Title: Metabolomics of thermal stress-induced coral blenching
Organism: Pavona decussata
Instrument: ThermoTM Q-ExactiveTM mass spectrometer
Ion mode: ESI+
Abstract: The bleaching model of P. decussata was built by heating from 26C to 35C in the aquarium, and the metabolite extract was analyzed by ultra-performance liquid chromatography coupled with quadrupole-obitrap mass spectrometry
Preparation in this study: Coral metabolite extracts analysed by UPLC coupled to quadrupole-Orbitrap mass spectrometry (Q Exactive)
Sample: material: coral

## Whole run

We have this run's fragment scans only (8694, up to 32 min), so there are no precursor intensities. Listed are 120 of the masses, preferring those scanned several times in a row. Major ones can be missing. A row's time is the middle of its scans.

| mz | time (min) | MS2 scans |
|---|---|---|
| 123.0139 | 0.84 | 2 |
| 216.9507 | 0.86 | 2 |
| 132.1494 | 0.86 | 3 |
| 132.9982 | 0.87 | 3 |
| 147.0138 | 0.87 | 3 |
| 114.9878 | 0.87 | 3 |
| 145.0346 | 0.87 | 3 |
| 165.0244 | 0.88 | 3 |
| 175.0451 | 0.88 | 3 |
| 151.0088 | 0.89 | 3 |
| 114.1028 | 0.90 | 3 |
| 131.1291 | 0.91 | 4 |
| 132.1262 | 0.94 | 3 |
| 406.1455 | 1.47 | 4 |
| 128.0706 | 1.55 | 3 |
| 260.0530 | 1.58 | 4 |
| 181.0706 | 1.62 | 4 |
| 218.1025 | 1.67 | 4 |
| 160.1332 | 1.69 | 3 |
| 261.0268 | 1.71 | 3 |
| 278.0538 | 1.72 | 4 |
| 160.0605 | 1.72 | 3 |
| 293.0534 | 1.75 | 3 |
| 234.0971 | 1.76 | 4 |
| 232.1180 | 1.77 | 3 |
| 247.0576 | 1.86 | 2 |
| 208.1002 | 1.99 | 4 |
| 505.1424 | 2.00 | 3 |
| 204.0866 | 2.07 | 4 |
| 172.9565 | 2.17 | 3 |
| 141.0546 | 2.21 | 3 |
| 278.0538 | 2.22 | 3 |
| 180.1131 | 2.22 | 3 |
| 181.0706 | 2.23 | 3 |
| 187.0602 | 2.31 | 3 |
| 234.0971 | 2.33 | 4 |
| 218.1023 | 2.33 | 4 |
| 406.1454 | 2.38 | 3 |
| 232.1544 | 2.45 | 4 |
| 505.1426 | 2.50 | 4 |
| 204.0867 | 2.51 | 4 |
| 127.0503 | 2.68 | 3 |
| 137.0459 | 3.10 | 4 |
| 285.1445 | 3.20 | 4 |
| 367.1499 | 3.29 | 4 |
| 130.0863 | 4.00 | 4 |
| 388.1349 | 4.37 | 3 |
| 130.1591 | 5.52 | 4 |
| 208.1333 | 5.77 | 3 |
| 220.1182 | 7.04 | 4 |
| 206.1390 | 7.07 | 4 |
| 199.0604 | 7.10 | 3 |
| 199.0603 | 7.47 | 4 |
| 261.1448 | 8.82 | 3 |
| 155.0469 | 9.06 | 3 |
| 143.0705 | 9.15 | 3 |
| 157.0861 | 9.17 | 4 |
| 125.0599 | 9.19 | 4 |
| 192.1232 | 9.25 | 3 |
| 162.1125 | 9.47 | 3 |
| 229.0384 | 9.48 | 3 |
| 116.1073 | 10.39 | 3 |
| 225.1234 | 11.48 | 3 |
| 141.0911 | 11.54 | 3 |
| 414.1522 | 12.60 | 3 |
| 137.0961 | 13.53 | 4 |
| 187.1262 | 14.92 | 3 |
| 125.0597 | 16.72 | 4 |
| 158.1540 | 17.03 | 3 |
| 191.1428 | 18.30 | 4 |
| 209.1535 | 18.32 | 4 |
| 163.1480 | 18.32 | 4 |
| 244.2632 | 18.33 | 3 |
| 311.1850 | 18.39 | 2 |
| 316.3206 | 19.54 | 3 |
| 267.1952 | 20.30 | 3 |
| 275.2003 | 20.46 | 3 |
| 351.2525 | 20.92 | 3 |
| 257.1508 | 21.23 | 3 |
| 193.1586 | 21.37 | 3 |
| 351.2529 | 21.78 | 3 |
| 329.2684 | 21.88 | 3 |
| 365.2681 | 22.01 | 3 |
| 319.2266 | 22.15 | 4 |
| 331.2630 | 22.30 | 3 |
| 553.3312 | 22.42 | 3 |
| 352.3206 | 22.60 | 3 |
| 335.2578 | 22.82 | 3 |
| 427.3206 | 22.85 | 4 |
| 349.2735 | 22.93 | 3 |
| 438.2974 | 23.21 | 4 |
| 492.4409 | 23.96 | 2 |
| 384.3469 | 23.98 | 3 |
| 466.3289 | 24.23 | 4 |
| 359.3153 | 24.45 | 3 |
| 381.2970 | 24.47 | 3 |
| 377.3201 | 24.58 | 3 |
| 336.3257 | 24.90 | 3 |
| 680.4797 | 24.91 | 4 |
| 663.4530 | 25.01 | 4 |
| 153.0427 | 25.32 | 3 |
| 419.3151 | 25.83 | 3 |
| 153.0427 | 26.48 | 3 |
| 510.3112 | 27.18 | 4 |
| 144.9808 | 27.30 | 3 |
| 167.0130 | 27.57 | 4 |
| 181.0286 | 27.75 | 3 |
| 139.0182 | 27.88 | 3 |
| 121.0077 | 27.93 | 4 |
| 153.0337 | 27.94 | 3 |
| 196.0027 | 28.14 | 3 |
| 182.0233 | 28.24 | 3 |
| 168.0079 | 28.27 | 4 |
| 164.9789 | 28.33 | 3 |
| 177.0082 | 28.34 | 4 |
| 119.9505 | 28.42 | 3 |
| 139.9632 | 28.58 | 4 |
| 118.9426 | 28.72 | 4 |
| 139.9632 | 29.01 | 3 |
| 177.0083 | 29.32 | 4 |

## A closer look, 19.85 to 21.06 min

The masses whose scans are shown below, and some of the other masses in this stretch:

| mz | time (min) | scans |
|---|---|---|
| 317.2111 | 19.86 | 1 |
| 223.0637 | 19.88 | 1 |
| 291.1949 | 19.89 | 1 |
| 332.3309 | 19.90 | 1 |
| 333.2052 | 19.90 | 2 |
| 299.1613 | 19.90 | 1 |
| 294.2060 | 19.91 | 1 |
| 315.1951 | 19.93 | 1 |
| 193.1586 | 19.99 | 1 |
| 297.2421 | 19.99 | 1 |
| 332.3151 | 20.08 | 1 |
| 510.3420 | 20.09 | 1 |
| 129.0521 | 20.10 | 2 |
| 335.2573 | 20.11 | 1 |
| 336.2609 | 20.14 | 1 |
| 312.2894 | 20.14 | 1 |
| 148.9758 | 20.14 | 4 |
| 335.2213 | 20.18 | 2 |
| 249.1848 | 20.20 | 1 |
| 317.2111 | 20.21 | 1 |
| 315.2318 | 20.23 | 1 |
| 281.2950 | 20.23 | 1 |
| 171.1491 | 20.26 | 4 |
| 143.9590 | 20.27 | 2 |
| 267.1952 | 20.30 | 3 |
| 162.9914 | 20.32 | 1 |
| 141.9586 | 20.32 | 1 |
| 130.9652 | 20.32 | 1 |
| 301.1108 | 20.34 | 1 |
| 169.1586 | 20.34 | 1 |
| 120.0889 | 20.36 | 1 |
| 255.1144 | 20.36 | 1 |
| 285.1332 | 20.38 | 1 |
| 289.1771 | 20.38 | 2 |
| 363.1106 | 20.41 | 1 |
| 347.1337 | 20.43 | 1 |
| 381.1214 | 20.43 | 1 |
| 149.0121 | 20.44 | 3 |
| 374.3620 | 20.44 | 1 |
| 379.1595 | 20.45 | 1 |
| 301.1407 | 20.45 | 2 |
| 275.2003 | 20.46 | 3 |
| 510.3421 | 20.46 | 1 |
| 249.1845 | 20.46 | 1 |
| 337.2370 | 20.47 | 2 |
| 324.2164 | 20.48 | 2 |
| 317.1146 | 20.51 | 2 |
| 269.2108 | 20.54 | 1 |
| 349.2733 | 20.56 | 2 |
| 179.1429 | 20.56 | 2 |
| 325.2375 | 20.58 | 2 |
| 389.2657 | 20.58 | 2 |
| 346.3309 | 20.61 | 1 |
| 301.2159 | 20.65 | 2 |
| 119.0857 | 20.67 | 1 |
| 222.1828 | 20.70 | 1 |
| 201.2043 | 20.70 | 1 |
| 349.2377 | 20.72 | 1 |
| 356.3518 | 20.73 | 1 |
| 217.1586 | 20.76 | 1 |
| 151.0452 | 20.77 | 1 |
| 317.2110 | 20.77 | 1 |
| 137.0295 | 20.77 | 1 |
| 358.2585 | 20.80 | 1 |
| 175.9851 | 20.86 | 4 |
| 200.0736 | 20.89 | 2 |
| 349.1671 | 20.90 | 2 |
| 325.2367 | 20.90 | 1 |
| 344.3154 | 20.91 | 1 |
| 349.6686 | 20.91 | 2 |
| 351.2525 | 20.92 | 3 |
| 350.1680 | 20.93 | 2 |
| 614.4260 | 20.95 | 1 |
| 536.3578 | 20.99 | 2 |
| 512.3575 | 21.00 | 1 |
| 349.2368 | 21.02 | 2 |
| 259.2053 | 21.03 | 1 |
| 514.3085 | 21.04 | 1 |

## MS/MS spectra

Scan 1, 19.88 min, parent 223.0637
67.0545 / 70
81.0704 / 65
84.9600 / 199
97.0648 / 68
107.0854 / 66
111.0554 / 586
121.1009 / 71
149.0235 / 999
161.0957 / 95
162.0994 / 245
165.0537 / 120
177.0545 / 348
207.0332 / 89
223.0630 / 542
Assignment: By mass alone: 111.0554 C5H7N2O+, 107.0854 C8H11+, 97.0648 C6H9O+, 81.0704 C6H9+, 67.0545 C5H7+.

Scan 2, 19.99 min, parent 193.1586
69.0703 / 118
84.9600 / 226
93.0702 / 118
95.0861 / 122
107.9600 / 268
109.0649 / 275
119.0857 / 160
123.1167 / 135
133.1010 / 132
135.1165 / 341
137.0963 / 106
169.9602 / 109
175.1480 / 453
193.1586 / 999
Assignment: Ion formula C13H21O+; adduct and structure open.
Assigned peaks:
- 69.0703 C5H9+ loss of C8H12O
- 93.0702 C7H9+ loss of C6H12O
- 95.0861 C7H11+ loss of C6H10O
- 109.0649 C7H9O+ loss of C6H12
- 119.0857 C9H11+ loss of C4H10O
- 123.1167 C9H15+ loss of C4H6O
- 133.1010 C10H13+ loss of C3H8O
- 135.1165 C10H15+ loss of C3H6O
- 137.0963 C9H13O+ loss of C4H8
- 175.1480 C13H19+ loss of H2O
- 193.1586 C13H21O+ precursor

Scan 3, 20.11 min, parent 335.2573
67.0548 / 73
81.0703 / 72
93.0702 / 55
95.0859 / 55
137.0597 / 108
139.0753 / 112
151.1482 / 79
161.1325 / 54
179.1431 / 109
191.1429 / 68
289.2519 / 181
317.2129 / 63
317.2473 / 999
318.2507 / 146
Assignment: Ion formula C21H35O3+; adduct and structure open.
Assigned peaks:
- 67.0548 C5H7+
- 81.0703 C6H9+
- 93.0702 C7H9+
- 95.0859 C7H11+
- 137.0597 C8H9O2+ loss of C13H26O
- 139.0753 C8H11O2+ loss of C13H24O
- 151.1482 C11H19+ loss of C10H16O3
- 161.1325 C12H17+ loss of C9H18O3
- 179.1431 C12H19O+ loss of C9H16O2
- 191.1429 C13H19O+ loss of C8H16O2
- 317.2473 C21H33O2+ loss of H2O

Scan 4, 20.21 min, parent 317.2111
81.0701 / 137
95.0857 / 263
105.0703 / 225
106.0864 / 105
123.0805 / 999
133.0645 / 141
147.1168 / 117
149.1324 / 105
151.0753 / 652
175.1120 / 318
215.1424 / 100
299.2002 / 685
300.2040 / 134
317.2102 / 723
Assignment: Ion formula C20H29O3+; adduct and structure open.
Assigned peaks:
- 81.0701 C6H9+
- 95.0857 C7H11+
- 105.0703 C8H9+
- 123.0805 C8H11O+ loss of C12H18O2
- 133.0645 C9H9O+ loss of C11H20O2
- 147.1168 C11H15+ loss of C9H14O3
- 149.1324 C11H17+ loss of C9H12O3
- 151.0753 C9H11O2+ loss of C11H18O
- 175.1120 C12H15O+ loss of C8H14O2
- 299.2002 C20H27O2+ loss of H2O
- 317.2102 C20H29O3+ precursor

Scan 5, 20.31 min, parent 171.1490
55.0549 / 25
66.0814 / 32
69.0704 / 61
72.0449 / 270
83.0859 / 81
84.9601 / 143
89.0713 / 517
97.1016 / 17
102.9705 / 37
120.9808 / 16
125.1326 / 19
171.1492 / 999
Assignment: Tentatively 3-Cyclohexyl-1,1-dimethylurea, CN(C)C(=O)NC1CCCCC1 (C9H18N2O, [M+H]+).
Assigned peaks:
- 55.0549 C4H7+ loss of C5H12N2O
- 69.0704 C5H9+ loss of C4H10N2O
- 72.0449 C3H6NO+ loss of C6H13N
- 83.0859 C6H11+ loss of C3H8N2O
- 89.0713 C3H9N2O+ loss of C6H10
- 171.1492 C9H19N2O+ precursor
Possible structures for C9H18N2O [M+H]+ (probability):
- 3-Cyclohexyl-1,1-dimethylurea, CN(C)C(=O)NC1CCCCC1 0.62
- something else 0.38

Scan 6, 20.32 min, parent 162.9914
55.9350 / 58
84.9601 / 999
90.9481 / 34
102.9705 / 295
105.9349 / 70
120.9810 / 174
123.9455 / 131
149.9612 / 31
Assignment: Likely inorganic or metal-containing ion.

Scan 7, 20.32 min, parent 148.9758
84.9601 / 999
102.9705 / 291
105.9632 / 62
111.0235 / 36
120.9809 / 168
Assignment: Mass differences fit CO to 120.9809, CH2O2 to 102.9705, CH2O2 + H2O to 84.9601.

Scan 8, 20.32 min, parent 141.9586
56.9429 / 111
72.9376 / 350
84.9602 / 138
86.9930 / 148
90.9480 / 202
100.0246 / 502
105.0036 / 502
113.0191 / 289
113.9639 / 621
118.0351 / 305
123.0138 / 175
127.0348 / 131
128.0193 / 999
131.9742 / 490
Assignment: Probably not a sample metabolite as such: iron adduct ion, FeC3H4NO2+.

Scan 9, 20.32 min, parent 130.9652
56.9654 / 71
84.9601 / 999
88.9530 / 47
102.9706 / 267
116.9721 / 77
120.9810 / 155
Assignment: Likely inorganic or metal-containing ion.

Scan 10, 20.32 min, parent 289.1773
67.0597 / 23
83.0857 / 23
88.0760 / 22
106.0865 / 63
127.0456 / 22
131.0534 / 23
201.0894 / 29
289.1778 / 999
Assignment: Ion formula C16H26NaO3+; adduct and structure open. Another ion of the same compound would help confirm this.

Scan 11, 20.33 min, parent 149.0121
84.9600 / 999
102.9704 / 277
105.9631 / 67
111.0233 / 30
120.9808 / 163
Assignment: Probably not a sample metabolite as such: calcium adduct ion, CaC3H9O4+.

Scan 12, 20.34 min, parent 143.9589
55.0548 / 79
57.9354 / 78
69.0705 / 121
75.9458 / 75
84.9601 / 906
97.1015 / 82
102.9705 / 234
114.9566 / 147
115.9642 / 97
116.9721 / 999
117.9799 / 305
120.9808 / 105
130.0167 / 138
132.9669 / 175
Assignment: Likely inorganic or metal-containing ion.

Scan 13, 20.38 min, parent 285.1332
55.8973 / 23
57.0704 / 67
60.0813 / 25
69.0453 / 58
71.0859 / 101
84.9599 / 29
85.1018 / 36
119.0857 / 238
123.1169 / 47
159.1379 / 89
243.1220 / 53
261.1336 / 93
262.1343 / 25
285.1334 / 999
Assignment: By mass alone: 159.1379 C9H19O2+, 123.1169 C9H15+, 119.0857 C9H11+, 85.1018 C6H13+, 71.0859 C5H11+, 69.0453 C3H5N2+, 60.0813 C3H10N+, 57.0704 C4H9+.

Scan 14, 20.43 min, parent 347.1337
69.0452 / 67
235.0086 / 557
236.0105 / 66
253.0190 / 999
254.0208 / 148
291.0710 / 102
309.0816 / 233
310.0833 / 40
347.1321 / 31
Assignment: Mass differences fit C4H8 to 291.0710. By mass alone: 69.0452 C3H5N2+.

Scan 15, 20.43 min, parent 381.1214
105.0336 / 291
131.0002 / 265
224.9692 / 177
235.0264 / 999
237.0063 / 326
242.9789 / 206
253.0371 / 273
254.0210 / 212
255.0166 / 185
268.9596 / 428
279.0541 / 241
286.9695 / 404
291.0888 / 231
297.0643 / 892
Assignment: No confident match or formula.

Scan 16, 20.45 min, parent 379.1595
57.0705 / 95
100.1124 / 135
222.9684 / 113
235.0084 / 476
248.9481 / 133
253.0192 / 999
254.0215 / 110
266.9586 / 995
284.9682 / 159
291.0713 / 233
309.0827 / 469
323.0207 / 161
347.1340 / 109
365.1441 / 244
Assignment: Mass differences fit CH4O to 347.1340. By mass alone: 100.1124 C6H14N+, 57.0705 C4H9+.

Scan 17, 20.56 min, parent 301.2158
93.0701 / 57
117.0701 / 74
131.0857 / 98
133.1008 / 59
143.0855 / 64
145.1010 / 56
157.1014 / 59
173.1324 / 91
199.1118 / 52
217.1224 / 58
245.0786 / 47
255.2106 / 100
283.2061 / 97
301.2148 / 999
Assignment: Ion formula C20H29O2+; adduct and structure open.
Assigned peaks:
- 93.0701 C7H9+
- 117.0701 C9H9+ loss of C11H20O2
- 131.0857 C10H11+ loss of C10H18O2
- 133.1008 C10H13+ loss of C10H16O2
- 143.0855 C11H11+ loss of C9H18O2
- 145.1010 C11H13+ loss of C9H16O2
- 157.1014 C12H13+ loss of C8H16O2
- 173.1324 C13H17+ loss of C7H12O2
- 199.1118 C14H15O+ loss of C6H14O
- 217.1224 C14H17O2+ loss of C6H12
- 255.2106 C19H27+ loss of CH2O2
- 283.2061 C20H27O+ loss of H2O
- 301.2148 C20H29O2+ precursor

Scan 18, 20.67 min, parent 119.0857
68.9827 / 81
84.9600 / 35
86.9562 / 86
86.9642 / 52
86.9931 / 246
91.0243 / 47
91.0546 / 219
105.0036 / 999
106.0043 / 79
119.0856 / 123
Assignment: Tentative composition C9H11+. May be an in-source fragment. Some main peaks are unassigned, so the spectrum may be mixed.

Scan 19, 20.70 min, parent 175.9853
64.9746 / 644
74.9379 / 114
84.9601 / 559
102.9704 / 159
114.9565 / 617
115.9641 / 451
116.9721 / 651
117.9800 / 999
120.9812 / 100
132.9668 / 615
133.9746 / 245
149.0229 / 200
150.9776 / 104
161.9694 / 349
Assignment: Likely inorganic or metal-containing ion.

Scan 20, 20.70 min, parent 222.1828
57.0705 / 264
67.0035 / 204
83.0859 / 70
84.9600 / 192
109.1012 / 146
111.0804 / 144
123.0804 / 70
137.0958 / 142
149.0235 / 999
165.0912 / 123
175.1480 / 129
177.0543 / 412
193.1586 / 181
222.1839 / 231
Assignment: By mass alone: 83.0859 C6H11+, 57.0705 C4H9+.

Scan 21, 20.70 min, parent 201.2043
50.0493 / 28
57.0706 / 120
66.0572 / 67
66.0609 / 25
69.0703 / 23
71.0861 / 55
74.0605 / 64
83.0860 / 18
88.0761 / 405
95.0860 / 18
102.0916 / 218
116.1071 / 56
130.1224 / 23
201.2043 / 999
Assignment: No annotation.

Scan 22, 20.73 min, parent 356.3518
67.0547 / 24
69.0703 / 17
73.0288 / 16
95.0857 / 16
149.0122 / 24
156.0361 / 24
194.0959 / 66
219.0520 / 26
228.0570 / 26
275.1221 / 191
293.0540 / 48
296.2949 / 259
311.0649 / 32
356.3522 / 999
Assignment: Tentative composition C22H46NO2+.

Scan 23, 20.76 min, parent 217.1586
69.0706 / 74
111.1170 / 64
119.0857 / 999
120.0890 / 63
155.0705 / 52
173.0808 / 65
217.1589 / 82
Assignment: Tentative composition C15H21O+. May be an in-source fragment.
Assigned peaks:
- 69.0706 C5H9+ loss of C10H12O
- 111.1170 C8H15+ loss of C7H6O
- 119.0857 C9H11+ loss of C6H10O
- 217.1589 C15H21O+ precursor

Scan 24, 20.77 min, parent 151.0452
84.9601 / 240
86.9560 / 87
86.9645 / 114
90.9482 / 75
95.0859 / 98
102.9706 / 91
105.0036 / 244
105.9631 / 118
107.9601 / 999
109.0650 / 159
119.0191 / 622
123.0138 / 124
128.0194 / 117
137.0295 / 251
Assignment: Mass differences fit C2H4 to 123.0138, CH4O to 119.0191, C2H6O to 105.0036.

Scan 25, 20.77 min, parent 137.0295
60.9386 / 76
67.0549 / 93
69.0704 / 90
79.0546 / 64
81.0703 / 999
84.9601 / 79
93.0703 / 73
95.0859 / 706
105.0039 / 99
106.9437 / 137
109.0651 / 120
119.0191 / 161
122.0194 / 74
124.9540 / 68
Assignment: Mass differences fit H2O to 119.0191.

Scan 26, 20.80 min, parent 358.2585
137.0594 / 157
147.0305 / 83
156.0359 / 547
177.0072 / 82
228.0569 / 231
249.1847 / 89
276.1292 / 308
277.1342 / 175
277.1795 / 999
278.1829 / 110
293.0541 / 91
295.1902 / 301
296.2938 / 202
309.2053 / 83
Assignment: C19H36NO5+; most likely C19H32O5 as [M+NH4]+. No structure assigned.

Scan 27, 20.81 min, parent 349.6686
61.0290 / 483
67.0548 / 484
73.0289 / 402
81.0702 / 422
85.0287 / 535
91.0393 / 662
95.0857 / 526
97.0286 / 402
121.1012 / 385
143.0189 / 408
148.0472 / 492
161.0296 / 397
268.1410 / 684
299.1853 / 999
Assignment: By mass alone: 121.1012 C9H13+, 97.0286 C5H5O2+, 95.0857 C7H11+, 91.0393 C3H7O3+, 85.0287 C4H5O2+, 81.0702 C6H9+, 73.0289 C3H5O2+, 67.0548 C5H7+, 61.0290 C2H5O2+.

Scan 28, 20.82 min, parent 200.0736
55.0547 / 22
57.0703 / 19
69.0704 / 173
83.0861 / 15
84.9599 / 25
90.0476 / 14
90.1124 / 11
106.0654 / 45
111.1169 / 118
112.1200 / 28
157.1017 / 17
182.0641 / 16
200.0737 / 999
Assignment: By mass alone: 106.0654 C7H8N+, 83.0861 C6H11+, 69.0704 C5H9+, 57.0703 C4H9+, 55.0547 C4H7+.

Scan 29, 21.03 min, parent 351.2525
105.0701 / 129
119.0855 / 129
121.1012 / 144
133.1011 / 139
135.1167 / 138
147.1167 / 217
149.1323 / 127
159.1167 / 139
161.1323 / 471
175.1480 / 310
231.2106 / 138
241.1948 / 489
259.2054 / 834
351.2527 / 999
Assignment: Ion formula C21H35O4+; adduct and structure open.
Assigned peaks:
- 105.0701 C8H9+
- 119.0855 C9H11+
- 121.1012 C9H13+
- 133.1011 C10H13+
- 135.1167 C10H15+
- 147.1167 C11H15+
- 149.1323 C11H17+
- 159.1167 C12H15+ loss of C9H20O4
- 161.1323 C12H17+ loss of C9H18O4
- 175.1480 C13H19+ loss of C8H16O4
- 231.2106 C17H27+ loss of C4H8O4
- 241.1948 C18H25+
- 259.2054 C18H27O+ loss of C3H8O3
- 351.2527 C21H35O4+ precursor

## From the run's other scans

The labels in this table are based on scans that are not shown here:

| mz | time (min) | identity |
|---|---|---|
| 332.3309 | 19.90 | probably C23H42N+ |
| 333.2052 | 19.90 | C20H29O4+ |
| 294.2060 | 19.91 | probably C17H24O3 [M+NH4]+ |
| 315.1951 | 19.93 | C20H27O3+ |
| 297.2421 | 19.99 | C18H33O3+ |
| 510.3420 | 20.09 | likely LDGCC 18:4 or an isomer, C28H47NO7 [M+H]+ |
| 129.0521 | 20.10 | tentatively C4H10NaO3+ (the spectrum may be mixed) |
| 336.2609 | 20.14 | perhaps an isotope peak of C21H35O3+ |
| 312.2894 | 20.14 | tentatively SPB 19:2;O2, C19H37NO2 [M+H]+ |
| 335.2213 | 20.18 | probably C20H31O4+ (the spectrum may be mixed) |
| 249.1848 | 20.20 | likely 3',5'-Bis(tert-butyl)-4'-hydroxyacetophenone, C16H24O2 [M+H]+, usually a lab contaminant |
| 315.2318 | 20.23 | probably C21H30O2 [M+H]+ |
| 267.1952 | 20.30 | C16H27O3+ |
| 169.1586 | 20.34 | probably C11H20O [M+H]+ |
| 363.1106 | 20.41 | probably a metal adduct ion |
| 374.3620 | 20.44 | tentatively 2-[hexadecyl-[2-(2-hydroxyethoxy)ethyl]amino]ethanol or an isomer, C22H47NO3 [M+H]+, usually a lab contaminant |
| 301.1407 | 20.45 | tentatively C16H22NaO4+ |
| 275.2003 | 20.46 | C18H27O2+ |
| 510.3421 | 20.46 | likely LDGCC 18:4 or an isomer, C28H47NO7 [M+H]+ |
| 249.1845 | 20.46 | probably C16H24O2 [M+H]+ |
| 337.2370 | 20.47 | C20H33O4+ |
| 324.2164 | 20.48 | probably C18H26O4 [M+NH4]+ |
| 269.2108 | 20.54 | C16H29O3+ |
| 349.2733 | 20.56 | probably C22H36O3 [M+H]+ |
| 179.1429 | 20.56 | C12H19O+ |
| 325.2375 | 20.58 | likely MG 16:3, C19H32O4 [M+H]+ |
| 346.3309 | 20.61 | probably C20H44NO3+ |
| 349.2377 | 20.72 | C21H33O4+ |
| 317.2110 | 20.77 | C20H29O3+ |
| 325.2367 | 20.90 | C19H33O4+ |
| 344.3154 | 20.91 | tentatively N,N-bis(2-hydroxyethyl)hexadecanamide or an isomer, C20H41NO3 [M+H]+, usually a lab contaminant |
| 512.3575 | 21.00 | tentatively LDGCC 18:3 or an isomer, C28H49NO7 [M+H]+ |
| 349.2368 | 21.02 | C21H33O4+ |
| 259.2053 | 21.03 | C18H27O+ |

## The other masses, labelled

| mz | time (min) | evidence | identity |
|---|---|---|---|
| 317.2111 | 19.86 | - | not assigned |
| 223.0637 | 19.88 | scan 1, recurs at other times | not assigned (perhaps background, or a peak's tail) |
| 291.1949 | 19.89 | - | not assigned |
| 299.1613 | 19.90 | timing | probably [M+Na]+ of the molecule that gives 294.2060 (C17H24O3) |
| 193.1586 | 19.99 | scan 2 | C13H21O+ |
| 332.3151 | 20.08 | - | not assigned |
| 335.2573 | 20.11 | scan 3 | C21H35O3+ |
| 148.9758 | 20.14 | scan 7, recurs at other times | not assigned (perhaps background, or a peak's tail) |
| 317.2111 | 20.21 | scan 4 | C20H29O3+ |
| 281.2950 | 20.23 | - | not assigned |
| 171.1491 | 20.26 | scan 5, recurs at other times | tentatively 3-Cyclohexyl-1,1-dimethylurea, C9H18N2O [M+H]+ (perhaps background, or a peak's tail) |
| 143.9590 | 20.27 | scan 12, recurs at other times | probably an inorganic or metal-containing ion (perhaps background, or a peak's tail) |
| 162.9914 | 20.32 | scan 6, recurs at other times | probably an inorganic or metal-containing ion (perhaps background, or a peak's tail) |
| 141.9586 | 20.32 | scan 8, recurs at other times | probably an iron adduct ion (perhaps background, or a peak's tail) |
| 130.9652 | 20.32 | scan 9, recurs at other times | probably an inorganic or metal-containing ion (perhaps background, or a peak's tail) |
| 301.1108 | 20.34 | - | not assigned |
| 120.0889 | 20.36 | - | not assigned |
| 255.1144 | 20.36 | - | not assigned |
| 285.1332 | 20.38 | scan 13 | not assigned |
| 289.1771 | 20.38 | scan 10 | probably C16H26NaO3+ |
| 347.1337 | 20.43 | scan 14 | not assigned |
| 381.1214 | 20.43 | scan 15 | not assigned |
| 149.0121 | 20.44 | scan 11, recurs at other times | probably a calcium adduct ion (perhaps background, or a peak's tail) |
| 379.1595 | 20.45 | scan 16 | not assigned |
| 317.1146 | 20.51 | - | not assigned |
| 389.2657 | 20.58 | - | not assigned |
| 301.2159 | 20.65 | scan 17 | C20H29O2+ |
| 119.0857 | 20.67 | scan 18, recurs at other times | tentatively C9H11+ (the spectrum may be mixed) (perhaps background, or a peak's tail) |
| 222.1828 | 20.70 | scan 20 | not assigned |
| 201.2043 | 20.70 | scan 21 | not assigned |
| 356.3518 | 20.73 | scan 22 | tentatively C22H46NO2+ |
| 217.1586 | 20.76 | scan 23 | tentatively C15H21O+ |
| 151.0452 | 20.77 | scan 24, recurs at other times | not assigned (perhaps background, or a peak's tail) |
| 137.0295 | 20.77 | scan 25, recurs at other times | not assigned (perhaps background, or a peak's tail) |
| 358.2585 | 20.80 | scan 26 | probably C19H32O5 [M+NH4]+ |
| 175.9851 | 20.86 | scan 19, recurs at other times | probably an inorganic or metal-containing ion (perhaps background, or a peak's tail) |
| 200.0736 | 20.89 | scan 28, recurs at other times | not assigned (perhaps background, or a peak's tail) |
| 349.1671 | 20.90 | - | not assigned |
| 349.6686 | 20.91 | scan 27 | not assigned |
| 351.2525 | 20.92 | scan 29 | C21H35O4+ |
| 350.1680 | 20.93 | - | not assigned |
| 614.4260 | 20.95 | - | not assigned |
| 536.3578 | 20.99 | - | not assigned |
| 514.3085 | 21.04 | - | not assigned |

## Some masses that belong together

- At 19.91 min, 2 masses probably come from one molecule, C17H24O3: 294.2060 [M+NH4]+ and 299.1613 [M+Na]+.